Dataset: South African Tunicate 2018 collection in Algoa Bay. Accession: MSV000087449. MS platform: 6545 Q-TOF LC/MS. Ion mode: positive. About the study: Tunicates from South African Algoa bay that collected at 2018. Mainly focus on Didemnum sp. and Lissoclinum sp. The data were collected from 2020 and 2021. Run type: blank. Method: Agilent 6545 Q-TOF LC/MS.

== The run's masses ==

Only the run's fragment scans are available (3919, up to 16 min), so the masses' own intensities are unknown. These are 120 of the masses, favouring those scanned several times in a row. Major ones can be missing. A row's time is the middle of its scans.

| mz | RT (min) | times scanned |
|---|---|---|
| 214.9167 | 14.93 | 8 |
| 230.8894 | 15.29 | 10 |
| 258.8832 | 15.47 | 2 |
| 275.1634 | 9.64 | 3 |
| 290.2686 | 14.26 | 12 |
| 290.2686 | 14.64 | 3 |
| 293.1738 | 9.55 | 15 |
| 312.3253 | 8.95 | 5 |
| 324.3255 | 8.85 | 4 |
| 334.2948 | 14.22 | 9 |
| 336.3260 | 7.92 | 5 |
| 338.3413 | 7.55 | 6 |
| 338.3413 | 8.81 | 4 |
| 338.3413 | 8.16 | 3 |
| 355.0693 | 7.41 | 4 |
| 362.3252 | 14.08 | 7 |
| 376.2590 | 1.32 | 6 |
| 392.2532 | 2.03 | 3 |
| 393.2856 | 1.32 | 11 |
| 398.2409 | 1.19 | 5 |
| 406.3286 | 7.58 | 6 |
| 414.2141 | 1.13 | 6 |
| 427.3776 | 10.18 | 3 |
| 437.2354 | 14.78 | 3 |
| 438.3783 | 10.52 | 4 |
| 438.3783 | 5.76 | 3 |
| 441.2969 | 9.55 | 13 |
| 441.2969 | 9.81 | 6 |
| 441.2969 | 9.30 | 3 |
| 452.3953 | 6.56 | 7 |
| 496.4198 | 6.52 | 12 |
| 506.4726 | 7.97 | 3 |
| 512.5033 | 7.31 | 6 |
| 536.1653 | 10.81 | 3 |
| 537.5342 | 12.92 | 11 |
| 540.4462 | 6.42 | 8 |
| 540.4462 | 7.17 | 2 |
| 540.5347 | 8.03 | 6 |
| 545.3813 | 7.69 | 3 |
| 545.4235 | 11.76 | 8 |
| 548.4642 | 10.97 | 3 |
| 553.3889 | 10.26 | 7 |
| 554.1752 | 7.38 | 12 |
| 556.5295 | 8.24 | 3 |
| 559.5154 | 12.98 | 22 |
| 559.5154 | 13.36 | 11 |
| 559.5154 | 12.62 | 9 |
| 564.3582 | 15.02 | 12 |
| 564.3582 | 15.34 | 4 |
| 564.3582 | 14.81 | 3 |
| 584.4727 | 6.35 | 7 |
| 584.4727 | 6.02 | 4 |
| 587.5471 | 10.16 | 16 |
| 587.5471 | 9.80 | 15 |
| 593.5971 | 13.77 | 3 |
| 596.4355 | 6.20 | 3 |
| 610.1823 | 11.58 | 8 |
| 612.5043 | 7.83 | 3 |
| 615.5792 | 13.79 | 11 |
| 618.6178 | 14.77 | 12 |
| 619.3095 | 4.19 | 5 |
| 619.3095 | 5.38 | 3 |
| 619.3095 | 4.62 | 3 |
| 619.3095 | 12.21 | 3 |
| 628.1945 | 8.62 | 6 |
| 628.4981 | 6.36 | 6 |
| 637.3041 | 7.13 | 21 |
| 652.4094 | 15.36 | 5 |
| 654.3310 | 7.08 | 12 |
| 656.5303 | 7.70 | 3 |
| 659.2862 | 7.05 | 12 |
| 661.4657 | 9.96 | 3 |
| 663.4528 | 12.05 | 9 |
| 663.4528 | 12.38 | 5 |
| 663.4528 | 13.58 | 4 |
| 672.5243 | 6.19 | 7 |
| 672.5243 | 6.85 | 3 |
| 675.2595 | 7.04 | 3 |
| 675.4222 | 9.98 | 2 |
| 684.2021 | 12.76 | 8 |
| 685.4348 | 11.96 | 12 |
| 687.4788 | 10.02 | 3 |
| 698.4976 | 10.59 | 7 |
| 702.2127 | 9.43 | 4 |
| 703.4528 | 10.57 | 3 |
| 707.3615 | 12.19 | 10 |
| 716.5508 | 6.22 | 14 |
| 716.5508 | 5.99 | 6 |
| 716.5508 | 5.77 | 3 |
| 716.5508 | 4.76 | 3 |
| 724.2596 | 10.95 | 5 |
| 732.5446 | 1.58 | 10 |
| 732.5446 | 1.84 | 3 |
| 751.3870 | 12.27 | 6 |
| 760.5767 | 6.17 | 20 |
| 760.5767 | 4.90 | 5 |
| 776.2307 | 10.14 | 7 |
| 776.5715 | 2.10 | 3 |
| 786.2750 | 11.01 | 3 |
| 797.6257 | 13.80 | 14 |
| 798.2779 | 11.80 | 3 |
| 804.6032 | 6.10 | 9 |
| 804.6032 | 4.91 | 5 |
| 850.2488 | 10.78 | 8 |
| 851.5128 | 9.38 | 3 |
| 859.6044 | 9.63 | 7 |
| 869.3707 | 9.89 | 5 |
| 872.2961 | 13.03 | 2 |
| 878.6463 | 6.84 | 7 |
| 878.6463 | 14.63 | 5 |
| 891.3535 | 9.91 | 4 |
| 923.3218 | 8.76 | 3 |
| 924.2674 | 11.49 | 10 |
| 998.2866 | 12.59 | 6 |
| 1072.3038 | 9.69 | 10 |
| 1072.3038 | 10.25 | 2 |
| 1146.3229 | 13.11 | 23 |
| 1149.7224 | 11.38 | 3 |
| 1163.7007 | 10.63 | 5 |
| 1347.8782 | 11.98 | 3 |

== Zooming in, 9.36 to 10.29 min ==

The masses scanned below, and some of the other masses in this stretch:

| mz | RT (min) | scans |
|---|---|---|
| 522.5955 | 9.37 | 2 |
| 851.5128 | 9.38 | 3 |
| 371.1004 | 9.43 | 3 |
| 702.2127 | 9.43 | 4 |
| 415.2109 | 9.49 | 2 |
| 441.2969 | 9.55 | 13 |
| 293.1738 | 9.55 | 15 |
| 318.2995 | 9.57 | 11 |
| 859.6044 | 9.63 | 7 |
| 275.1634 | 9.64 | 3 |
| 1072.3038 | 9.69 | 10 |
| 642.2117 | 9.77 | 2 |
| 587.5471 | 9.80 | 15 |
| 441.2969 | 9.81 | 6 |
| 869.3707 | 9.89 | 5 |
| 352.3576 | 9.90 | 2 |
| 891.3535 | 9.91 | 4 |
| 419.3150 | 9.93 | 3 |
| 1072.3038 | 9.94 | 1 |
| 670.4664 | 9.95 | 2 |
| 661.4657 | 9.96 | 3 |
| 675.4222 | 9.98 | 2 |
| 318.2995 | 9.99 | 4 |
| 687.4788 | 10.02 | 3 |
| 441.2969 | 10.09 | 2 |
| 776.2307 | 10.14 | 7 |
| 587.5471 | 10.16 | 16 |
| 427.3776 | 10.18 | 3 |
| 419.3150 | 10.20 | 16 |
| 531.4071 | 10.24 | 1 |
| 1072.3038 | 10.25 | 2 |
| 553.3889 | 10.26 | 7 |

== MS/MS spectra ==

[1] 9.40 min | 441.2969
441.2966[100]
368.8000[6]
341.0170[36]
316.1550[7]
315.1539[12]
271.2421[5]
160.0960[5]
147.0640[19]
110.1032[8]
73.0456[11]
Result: Ion formula probably C26H42NaO4+. This scan alone may not settle the call.

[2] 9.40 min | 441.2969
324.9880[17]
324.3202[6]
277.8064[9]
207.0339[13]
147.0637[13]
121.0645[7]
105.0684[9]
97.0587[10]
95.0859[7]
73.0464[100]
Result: The ion is C26H42NaO4+. This ion alone may not settle the call. Much of the strong signal is not assigned to this ion.

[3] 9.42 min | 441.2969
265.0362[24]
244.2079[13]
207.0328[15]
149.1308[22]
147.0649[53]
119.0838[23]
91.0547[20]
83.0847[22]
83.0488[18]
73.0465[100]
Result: Ion formula probably C26H42NaO4+. This scan alone may not settle the call.

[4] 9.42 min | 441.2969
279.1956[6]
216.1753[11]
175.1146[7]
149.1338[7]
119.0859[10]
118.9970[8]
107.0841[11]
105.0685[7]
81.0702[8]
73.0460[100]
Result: Ion formula probably C26H42NaO4+. This scan alone may not settle the call. Much of the strong signal is not assigned to this ion.

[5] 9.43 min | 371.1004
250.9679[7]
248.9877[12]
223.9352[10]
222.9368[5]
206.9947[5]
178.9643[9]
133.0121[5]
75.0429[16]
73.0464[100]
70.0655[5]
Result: Reads as siloxane background ion.

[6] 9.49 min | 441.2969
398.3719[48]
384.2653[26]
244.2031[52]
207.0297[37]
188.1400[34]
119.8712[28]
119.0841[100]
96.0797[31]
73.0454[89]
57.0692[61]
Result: Ion formula probably C26H42NaO4+. This scan alone may not settle the call.

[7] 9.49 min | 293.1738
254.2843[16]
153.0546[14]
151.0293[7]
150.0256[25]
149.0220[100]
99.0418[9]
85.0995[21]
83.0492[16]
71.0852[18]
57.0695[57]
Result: The ion is C17H25O4+. This scan alone may not settle the call.

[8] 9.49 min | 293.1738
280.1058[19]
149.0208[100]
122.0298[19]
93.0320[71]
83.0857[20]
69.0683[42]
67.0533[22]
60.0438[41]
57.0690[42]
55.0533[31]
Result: The ion is C17H25O4+. This scan alone may not settle the call. Much of the strong signal is not assigned to this ion.

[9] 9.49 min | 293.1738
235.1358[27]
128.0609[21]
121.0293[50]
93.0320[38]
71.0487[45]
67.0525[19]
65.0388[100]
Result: Likely formula C17H24O4 ([M+H]+, ion C17H25O4+). Class: Benzene and substituted derivatives. This scan alone may not settle the call.
Candidates for C17H24O4 [M+H]+, with the chance of each:
  11% monoisononyl phthalate, CC(C)CCCCCCOC(=O)c1ccccc1C(=O)O
  7% 2-nonoxycarbonylbenzoic acid, CCCCCCCCCOC(=O)c1ccccc1C(=O)O
  82% none of these
Assigned peaks:
  65.0388 C5H5+
  71.0487 C4H7O+
  121.0293 C7H5O2+

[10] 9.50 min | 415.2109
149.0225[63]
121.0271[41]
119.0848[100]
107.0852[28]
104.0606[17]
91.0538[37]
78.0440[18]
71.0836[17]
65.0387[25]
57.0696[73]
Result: The ion is C24H31O6+. This scan alone may not settle the call.
Assigned peaks:
  57.0696 C4H9+
  65.0387 C5H5+
  91.0538 C7H7+
  107.0852 C8H11+
  119.0848 C9H11+
  149.0225 C8H5O3+

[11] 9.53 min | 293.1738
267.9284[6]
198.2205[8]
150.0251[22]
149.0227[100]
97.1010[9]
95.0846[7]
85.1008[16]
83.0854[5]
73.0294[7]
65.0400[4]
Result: Likely formula C17H24O4 ([M+H]+, ion C17H25O4+).
Candidates for C17H24O4 [M+H]+, with the chance of each:
  18% monoisononyl phthalate, CC(C)CCCCCCOC(=O)c1ccccc1C(=O)O
  17% 2-nonoxycarbonylbenzoic acid, CCCCCCCCCOC(=O)c1ccccc1C(=O)O
  65% none of these
Assigned peaks:
  83.0854 C6H11+
  85.1008 C6H13+
  95.0846 C7H11+
  97.1010 C7H13+
  149.0227 C8H5O3+

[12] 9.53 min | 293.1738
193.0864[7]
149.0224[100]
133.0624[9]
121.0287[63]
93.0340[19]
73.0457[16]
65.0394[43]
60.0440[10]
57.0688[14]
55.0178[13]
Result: Likely formula C17H24O4 ([M+H]+, ion C17H25O4+).
Candidates for C17H24O4 [M+H]+, with the chance of each:
  12% monoisononyl phthalate, CC(C)CCCCCCOC(=O)c1ccccc1C(=O)O
  8% 2-nonoxycarbonylbenzoic acid, CCCCCCCCCOC(=O)c1ccccc1C(=O)O
  80% none of these
Assigned peaks:
  55.0178 C3H3O+
  65.0394 C5H5+
  93.0340 C6H5O+
  121.0287 C7H5O2+
  149.0224 C8H5O3+
  193.0864 C11H13O3+

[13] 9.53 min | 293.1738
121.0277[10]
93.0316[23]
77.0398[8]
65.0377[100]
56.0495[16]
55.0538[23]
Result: Likely formula C17H24O4 ([M+H]+, ion C17H25O4+).
Candidates for C17H24O4 [M+H]+, with the chance of each:
  14% monoisononyl phthalate, CC(C)CCCCCCOC(=O)c1ccccc1C(=O)O
  7% 1-O-butyl 2-O-pentyl benzene-1,2-dicarboxylate, CCCCCOC(=O)c1ccccc1C(=O)OCCCC
  4% 2-nonoxycarbonylbenzoic acid, CCCCCCCCCOC(=O)c1ccccc1C(=O)O
  75% none of these
Assigned peaks:
  55.0538 C4H7+
  65.0377 C5H5+
  121.0277 C7H5O2+

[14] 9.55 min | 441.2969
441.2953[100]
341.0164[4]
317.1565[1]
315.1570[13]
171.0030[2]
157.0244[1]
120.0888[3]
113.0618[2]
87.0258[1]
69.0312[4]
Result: Ion formula probably C26H42NaO4+.
Assigned peaks:
  69.0312 C2H6NaO+
  315.1570 C17H24NaO4+
  441.2953 C26H42NaO4+ precursor

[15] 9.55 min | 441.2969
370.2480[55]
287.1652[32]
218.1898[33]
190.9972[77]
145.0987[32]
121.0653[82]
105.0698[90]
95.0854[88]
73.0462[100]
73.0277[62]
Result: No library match. Formula: undetermined. Fragments with one fitting formula: 121.0653 C8H9O+, 105.0698 C8H9+, 95.0854 C7H11+, 73.0277 C3H5O2+.

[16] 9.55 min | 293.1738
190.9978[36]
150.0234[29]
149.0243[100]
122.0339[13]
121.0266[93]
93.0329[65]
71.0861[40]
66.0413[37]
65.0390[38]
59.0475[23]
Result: The ion is C17H25O4+. This scan alone may not settle the call.

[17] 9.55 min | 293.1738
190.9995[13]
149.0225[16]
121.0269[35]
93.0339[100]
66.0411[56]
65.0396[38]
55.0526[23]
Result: Ion formula probably C17H25O4+. This scan alone may not settle the call.

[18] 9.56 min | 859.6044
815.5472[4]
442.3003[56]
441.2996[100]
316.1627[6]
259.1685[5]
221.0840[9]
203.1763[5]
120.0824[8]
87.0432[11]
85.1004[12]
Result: The ion is C52H84NaO8+.
Assigned peaks:
  85.1004 C6H13+
  87.0432 C4H7O2+
  259.1685 C17H23O2+
  815.5472 C49H76NaO8+

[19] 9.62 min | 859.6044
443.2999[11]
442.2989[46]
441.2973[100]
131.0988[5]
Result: The ion is C52H84NaO8+. Class: Benzene and substituted derivatives.

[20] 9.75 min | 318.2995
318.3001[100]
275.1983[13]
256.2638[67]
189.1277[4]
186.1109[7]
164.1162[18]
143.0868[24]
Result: The ion is C18H40NO3+.
Assigned peaks:
  256.2638 C16H34NO+
  318.3001 C18H40NO3+ precursor

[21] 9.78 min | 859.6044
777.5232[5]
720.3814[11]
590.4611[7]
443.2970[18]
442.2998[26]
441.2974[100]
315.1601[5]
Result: The ion is C52H84NaO8+.
Assigned peaks:
  315.1601 C19H23O4+
  443.2970 C22H44NaO7+
  777.5232 C46H74NaO8+

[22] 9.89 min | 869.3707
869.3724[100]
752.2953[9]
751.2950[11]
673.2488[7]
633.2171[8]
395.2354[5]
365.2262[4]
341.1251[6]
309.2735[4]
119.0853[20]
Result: Likely formula C53H58O7P2 ([M+H]+, ion C53H59O7P2+). This scan alone may not settle the call.
Candidates for C53H58O7P2 [M+H]+, with the chance of each:
  11% CC(C)(c1ccccc1)c1ccc(OP2OCC3(CO2)COP(=O)(Oc2ccc(C(C)(C)c4ccccc4)cc2C(C)(C)c2ccccc2)OC3)c(C(C)(C)c2ccccc2)c1 (in silico)
  89% none of these
Assigned peaks:
  119.0853 C9H11+
  365.2262 C28H29+
  869.3724 C53H59O7P2+ precursor

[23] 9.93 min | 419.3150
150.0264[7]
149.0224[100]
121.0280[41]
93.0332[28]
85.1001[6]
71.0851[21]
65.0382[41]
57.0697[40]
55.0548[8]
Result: Level 2: Diisononyl phthalate | C26H42O4 | [M+H]+ | CC(C)CCCCCCOC(=O)c1ccccc1C(=O)OCCCCCCC(C)C A positional isomer or stereoisomer could give the same spectrum.
Assigned peaks:
  57.0697 C4H9+
  65.0382 C5H5+
  71.0851 C5H11+
  93.0332 C6H5O+
  121.0280 C7H5O2+
  149.0224 C8H5O3+

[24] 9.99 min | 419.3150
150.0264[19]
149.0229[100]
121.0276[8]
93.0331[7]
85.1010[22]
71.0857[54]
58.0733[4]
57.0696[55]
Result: [M+H]+, C26H42O4, CC(C)CCCCCCOC(=O)c1ccccc1C(=O)OCCCCCCC(C)C, Diisononyl phthalate [level 2] Could also be Maxacalcitol (C=C1C(=CC=C2CCCC3(C)C2CCC3C(C)OCCC(C)(C)O)CC(O)CC1O).
Assigned peaks:
  57.0696 C4H9+
  71.0857 C5H11+
  85.1010 C6H13+
  121.0276 C7H5O2+
  149.0229 C8H5O3+

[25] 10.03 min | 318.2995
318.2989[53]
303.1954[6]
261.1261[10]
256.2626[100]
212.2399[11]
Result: The ion is C18H40NO3+. Class: Organonitrogen compounds.
Assigned peaks:
  256.2626 C16H34NO+
  318.2989 C18H40NO3+ precursor

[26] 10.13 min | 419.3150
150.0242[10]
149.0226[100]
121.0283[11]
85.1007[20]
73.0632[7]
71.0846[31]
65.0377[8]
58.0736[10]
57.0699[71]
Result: Diisononyl phthalate, C26H42O4, [M+H]+, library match (level 2). SMILES CC(C)CCCCCCOC(=O)c1ccccc1C(=O)OCCCCCCC(C)C Stereochemistry is not determined.
Assigned peaks:
  57.0699 C4H9+
  65.0377 C5H5+
  71.0846 C5H11+
  85.1007 C6H13+
  121.0283 C7H5O2+
  149.0226 C8H5O3+

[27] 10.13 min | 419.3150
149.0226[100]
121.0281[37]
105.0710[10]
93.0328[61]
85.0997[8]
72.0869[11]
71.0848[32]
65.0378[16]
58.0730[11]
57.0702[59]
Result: C26H42O4, seen as [M+H]+. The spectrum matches Diisononyl phthalate, CC(C)CCCCCCOC(=O)c1ccccc1C(=O)OCCCCCCC(C)C (MSI level 2). Stereochemistry is not determined.
Assigned peaks:
  57.0702 C4H9+
  65.0378 C5H5+
  71.0848 C5H11+
  93.0328 C6H5O+
  121.0281 C7H5O2+
  149.0226 C8H5O3+

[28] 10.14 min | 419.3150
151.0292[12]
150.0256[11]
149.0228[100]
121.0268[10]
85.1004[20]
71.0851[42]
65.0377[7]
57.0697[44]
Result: C26H42O4, seen as [M+H]+. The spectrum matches Diisononyl phthalate, C(CCCC(C)C)CCOC(=O)c1ccccc1C(=O)OCCCCCCC(C)C (MSI level 2). The spectrum does not separate it from Maxacalcitol (C=C1C(=CC=C2CCCC3(C)C2CCC3C(C)OCCC(C)(C)O)CC(O)CC1O).
Assigned peaks:
  57.0697 C4H9+
  65.0377 C5H5+
  71.0851 C5H11+
  85.1004 C6H13+
  149.0228 C8H5O3+

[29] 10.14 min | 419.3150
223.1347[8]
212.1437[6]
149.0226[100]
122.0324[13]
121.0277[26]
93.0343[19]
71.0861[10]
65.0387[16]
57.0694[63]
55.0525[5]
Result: [M+H]+, C26H42O4, CC(C)CCCCCCOC(=O)c1ccccc1C(=O)OCCCCCCC(C)C, Diisononyl phthalate [level 2] No standard was run, so an isomer is possible.
Assigned peaks:
  57.0694 C4H9+
  65.0387 C5H5+
  71.0861 C5H11+
  93.0343 C6H5O+
  121.0277 C7H5O2+
  149.0226 C8H5O3+

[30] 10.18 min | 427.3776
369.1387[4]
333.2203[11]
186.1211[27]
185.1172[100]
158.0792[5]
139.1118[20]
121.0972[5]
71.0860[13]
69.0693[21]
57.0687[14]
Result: Likely formula C26H50O4 ([M+H]+, ion C26H51O4+).
Candidates for C26H50O4 [M+H]+, with the chance of each:
  21% bis (2ethylhexyl) sebacate, CCCCC(CC)COC(=O)CCCCCCCCC(=O)OCC(CC)CCCC
  8% Dioctyl sebacate, CCCCCCCCOC(=O)CCCCCCCCC(=O)OCCCCCCCC
  71% none of these
Assigned peaks:
  69.0693 C5H9+
  71.0860 C5H11+
  139.1118 C9H15O+
  185.1172 C10H17O3+

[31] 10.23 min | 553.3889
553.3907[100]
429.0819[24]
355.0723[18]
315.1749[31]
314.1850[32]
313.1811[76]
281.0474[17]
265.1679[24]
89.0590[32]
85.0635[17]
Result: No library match. Formula: undetermined. Fragments with one fitting formula: 89.0590 C4H9O2+. Commonly read as 89.0590 (polyethylene glycol unit), though other structures fit.

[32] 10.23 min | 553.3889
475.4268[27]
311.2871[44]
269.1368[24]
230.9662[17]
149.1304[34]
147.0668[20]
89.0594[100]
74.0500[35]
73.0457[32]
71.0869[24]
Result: Ion formula probably C33H54NaO5+. This scan alone may not settle the call.

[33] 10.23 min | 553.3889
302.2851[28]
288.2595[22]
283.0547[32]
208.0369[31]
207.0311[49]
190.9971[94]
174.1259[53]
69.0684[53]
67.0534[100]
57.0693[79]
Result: Ion formula probably C30H58NaO5S+. This scan alone may not settle the call.
Candidates for C30H58O5S [M+Na]+, with the chance of each:
  24% Didodecyl 3,3'-sulphinylbispropionate, CCCCCCCCCCCCOC(=O)CC[S+]([O-])CCC(=O)OCCCCCCCCCCCC
  76% none of these
Assigned peaks:
  57.0693 C4H9+
  67.0534 C5H7+
  207.0311 C7H11O5S+

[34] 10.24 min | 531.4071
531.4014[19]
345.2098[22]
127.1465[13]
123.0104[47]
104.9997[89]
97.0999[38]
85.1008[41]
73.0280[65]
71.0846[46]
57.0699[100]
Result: [M+H]+ of C30H58O5S; probably CCCCCCCCCCCCOC(=O)CCSCCC(=O)OCCCCCCC(O)CCCCC or a near isomer.
Assigned peaks:
  57.0699 C4H9+
  71.0846 C5H11+
  73.0280 C3H5O2+
  85.1008 C6H13+
  104.9997 C3H5O2S+
  123.0104 C3H7O3S+
  345.2098 C18H33O4S+
  531.4014 C30H59O5S+ precursor

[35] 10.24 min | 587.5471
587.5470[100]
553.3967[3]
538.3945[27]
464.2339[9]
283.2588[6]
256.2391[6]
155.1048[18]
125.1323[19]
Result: Ion formula probably C36H72N2NaO2+. This ion alone may not settle the call.

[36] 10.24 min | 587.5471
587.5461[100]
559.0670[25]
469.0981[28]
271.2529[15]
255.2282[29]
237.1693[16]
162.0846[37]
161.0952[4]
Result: Ion formula probably C36H72N2NaO2+. This ion alone may not settle the call.

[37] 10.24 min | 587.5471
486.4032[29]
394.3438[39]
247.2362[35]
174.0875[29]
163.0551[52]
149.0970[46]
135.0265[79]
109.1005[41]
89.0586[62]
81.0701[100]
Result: Ion formula probably C36H72N2NaO2+. This ion alone may not settle the call.

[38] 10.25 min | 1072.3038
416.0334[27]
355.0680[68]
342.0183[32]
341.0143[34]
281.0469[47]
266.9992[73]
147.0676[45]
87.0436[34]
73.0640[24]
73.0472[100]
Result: Reads as siloxane background ion.

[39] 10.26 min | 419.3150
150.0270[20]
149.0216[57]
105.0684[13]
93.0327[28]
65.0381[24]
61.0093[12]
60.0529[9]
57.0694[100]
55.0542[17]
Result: Tentatively Diisononyl phthalate, CC(C)CCCCCCOC(=O)c1ccccc1C(=O)OCCCCCCC(C)C or a related isomer (C26H42O4, [M+H]+). Class: Benzene and substituted derivatives.
Assigned peaks:
  55.0542 C4H7+
  57.0694 C4H9+
  65.0381 C5H5+
  93.0327 C6H5O+

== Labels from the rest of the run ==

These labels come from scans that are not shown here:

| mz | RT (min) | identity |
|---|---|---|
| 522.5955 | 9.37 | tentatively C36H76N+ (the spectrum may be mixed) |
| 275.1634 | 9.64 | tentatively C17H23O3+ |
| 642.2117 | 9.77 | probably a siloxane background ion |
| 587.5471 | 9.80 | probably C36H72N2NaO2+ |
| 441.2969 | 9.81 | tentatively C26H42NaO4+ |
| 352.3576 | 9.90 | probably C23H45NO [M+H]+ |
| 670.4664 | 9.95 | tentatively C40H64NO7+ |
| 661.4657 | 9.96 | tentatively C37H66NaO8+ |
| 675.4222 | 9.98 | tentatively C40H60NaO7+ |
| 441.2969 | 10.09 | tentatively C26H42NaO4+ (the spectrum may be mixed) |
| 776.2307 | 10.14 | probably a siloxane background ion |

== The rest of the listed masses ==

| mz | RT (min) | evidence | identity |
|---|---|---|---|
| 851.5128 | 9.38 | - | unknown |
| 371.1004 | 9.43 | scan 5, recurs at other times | probably a siloxane background ion (perhaps background, or a peak's tail) |
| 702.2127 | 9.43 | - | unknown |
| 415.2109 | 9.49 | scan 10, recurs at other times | probably C24H31O6+ (perhaps background, or a peak's tail) |
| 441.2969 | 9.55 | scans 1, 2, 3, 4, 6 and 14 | tentatively C26H42NaO4+ |
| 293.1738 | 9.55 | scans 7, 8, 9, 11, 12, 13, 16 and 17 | probably C17H24O4 [M+H]+ |
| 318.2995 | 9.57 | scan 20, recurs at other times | C18H40NO3+ (perhaps background, or a peak's tail) |
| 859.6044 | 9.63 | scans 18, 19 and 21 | C52H84NaO8+ |
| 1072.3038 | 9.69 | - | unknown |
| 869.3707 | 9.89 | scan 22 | probably C53H58O7P2 [M+H]+ |
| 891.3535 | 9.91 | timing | probably [M+Na]+ of the molecule that gives 869.3707 (C53H58O7P2) |
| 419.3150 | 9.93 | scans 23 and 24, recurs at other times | putatively Diisononyl phthalate or an isomer, C26H42O4 [M+H]+, usually a lab contaminant (perhaps background, or a peak's tail) |
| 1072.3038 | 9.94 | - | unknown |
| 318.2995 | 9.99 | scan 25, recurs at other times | C18H40NO3+ (perhaps background, or a peak's tail) |
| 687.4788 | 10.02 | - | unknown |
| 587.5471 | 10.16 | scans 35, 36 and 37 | tentatively C36H72N2NaO2+ |
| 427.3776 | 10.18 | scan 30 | probably C26H50O4 [M+H]+ |
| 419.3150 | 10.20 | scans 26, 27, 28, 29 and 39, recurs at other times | putatively Diisononyl phthalate or an isomer, C26H42O4 [M+H]+, usually a lab contaminant (perhaps background, or a peak's tail) |
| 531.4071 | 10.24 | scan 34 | likely CCCCCCCCCCCCOC(=O)CCSCCC(=O)OCCCCCCC(O)CCCCC or an isomer, C30H58O5S [M+H]+, usually a lab contaminant |
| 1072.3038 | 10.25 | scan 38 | probably a siloxane background ion |
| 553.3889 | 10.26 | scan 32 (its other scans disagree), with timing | tentatively C33H54NaO5+, though it may just be [M+Na]+ of the molecule that gives 531.4071 (likely CCCCCCCCCCCCOC(=O)CCSCCC(=O)OCCCCCCC(O)CCCCC or an isomer), usually a lab contaminant |

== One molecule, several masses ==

- At 9.89 min, 2 masses probably come from one molecule, C53H58O7P2: 869.3707 [M+H]+ and 891.3535 [M+Na]+.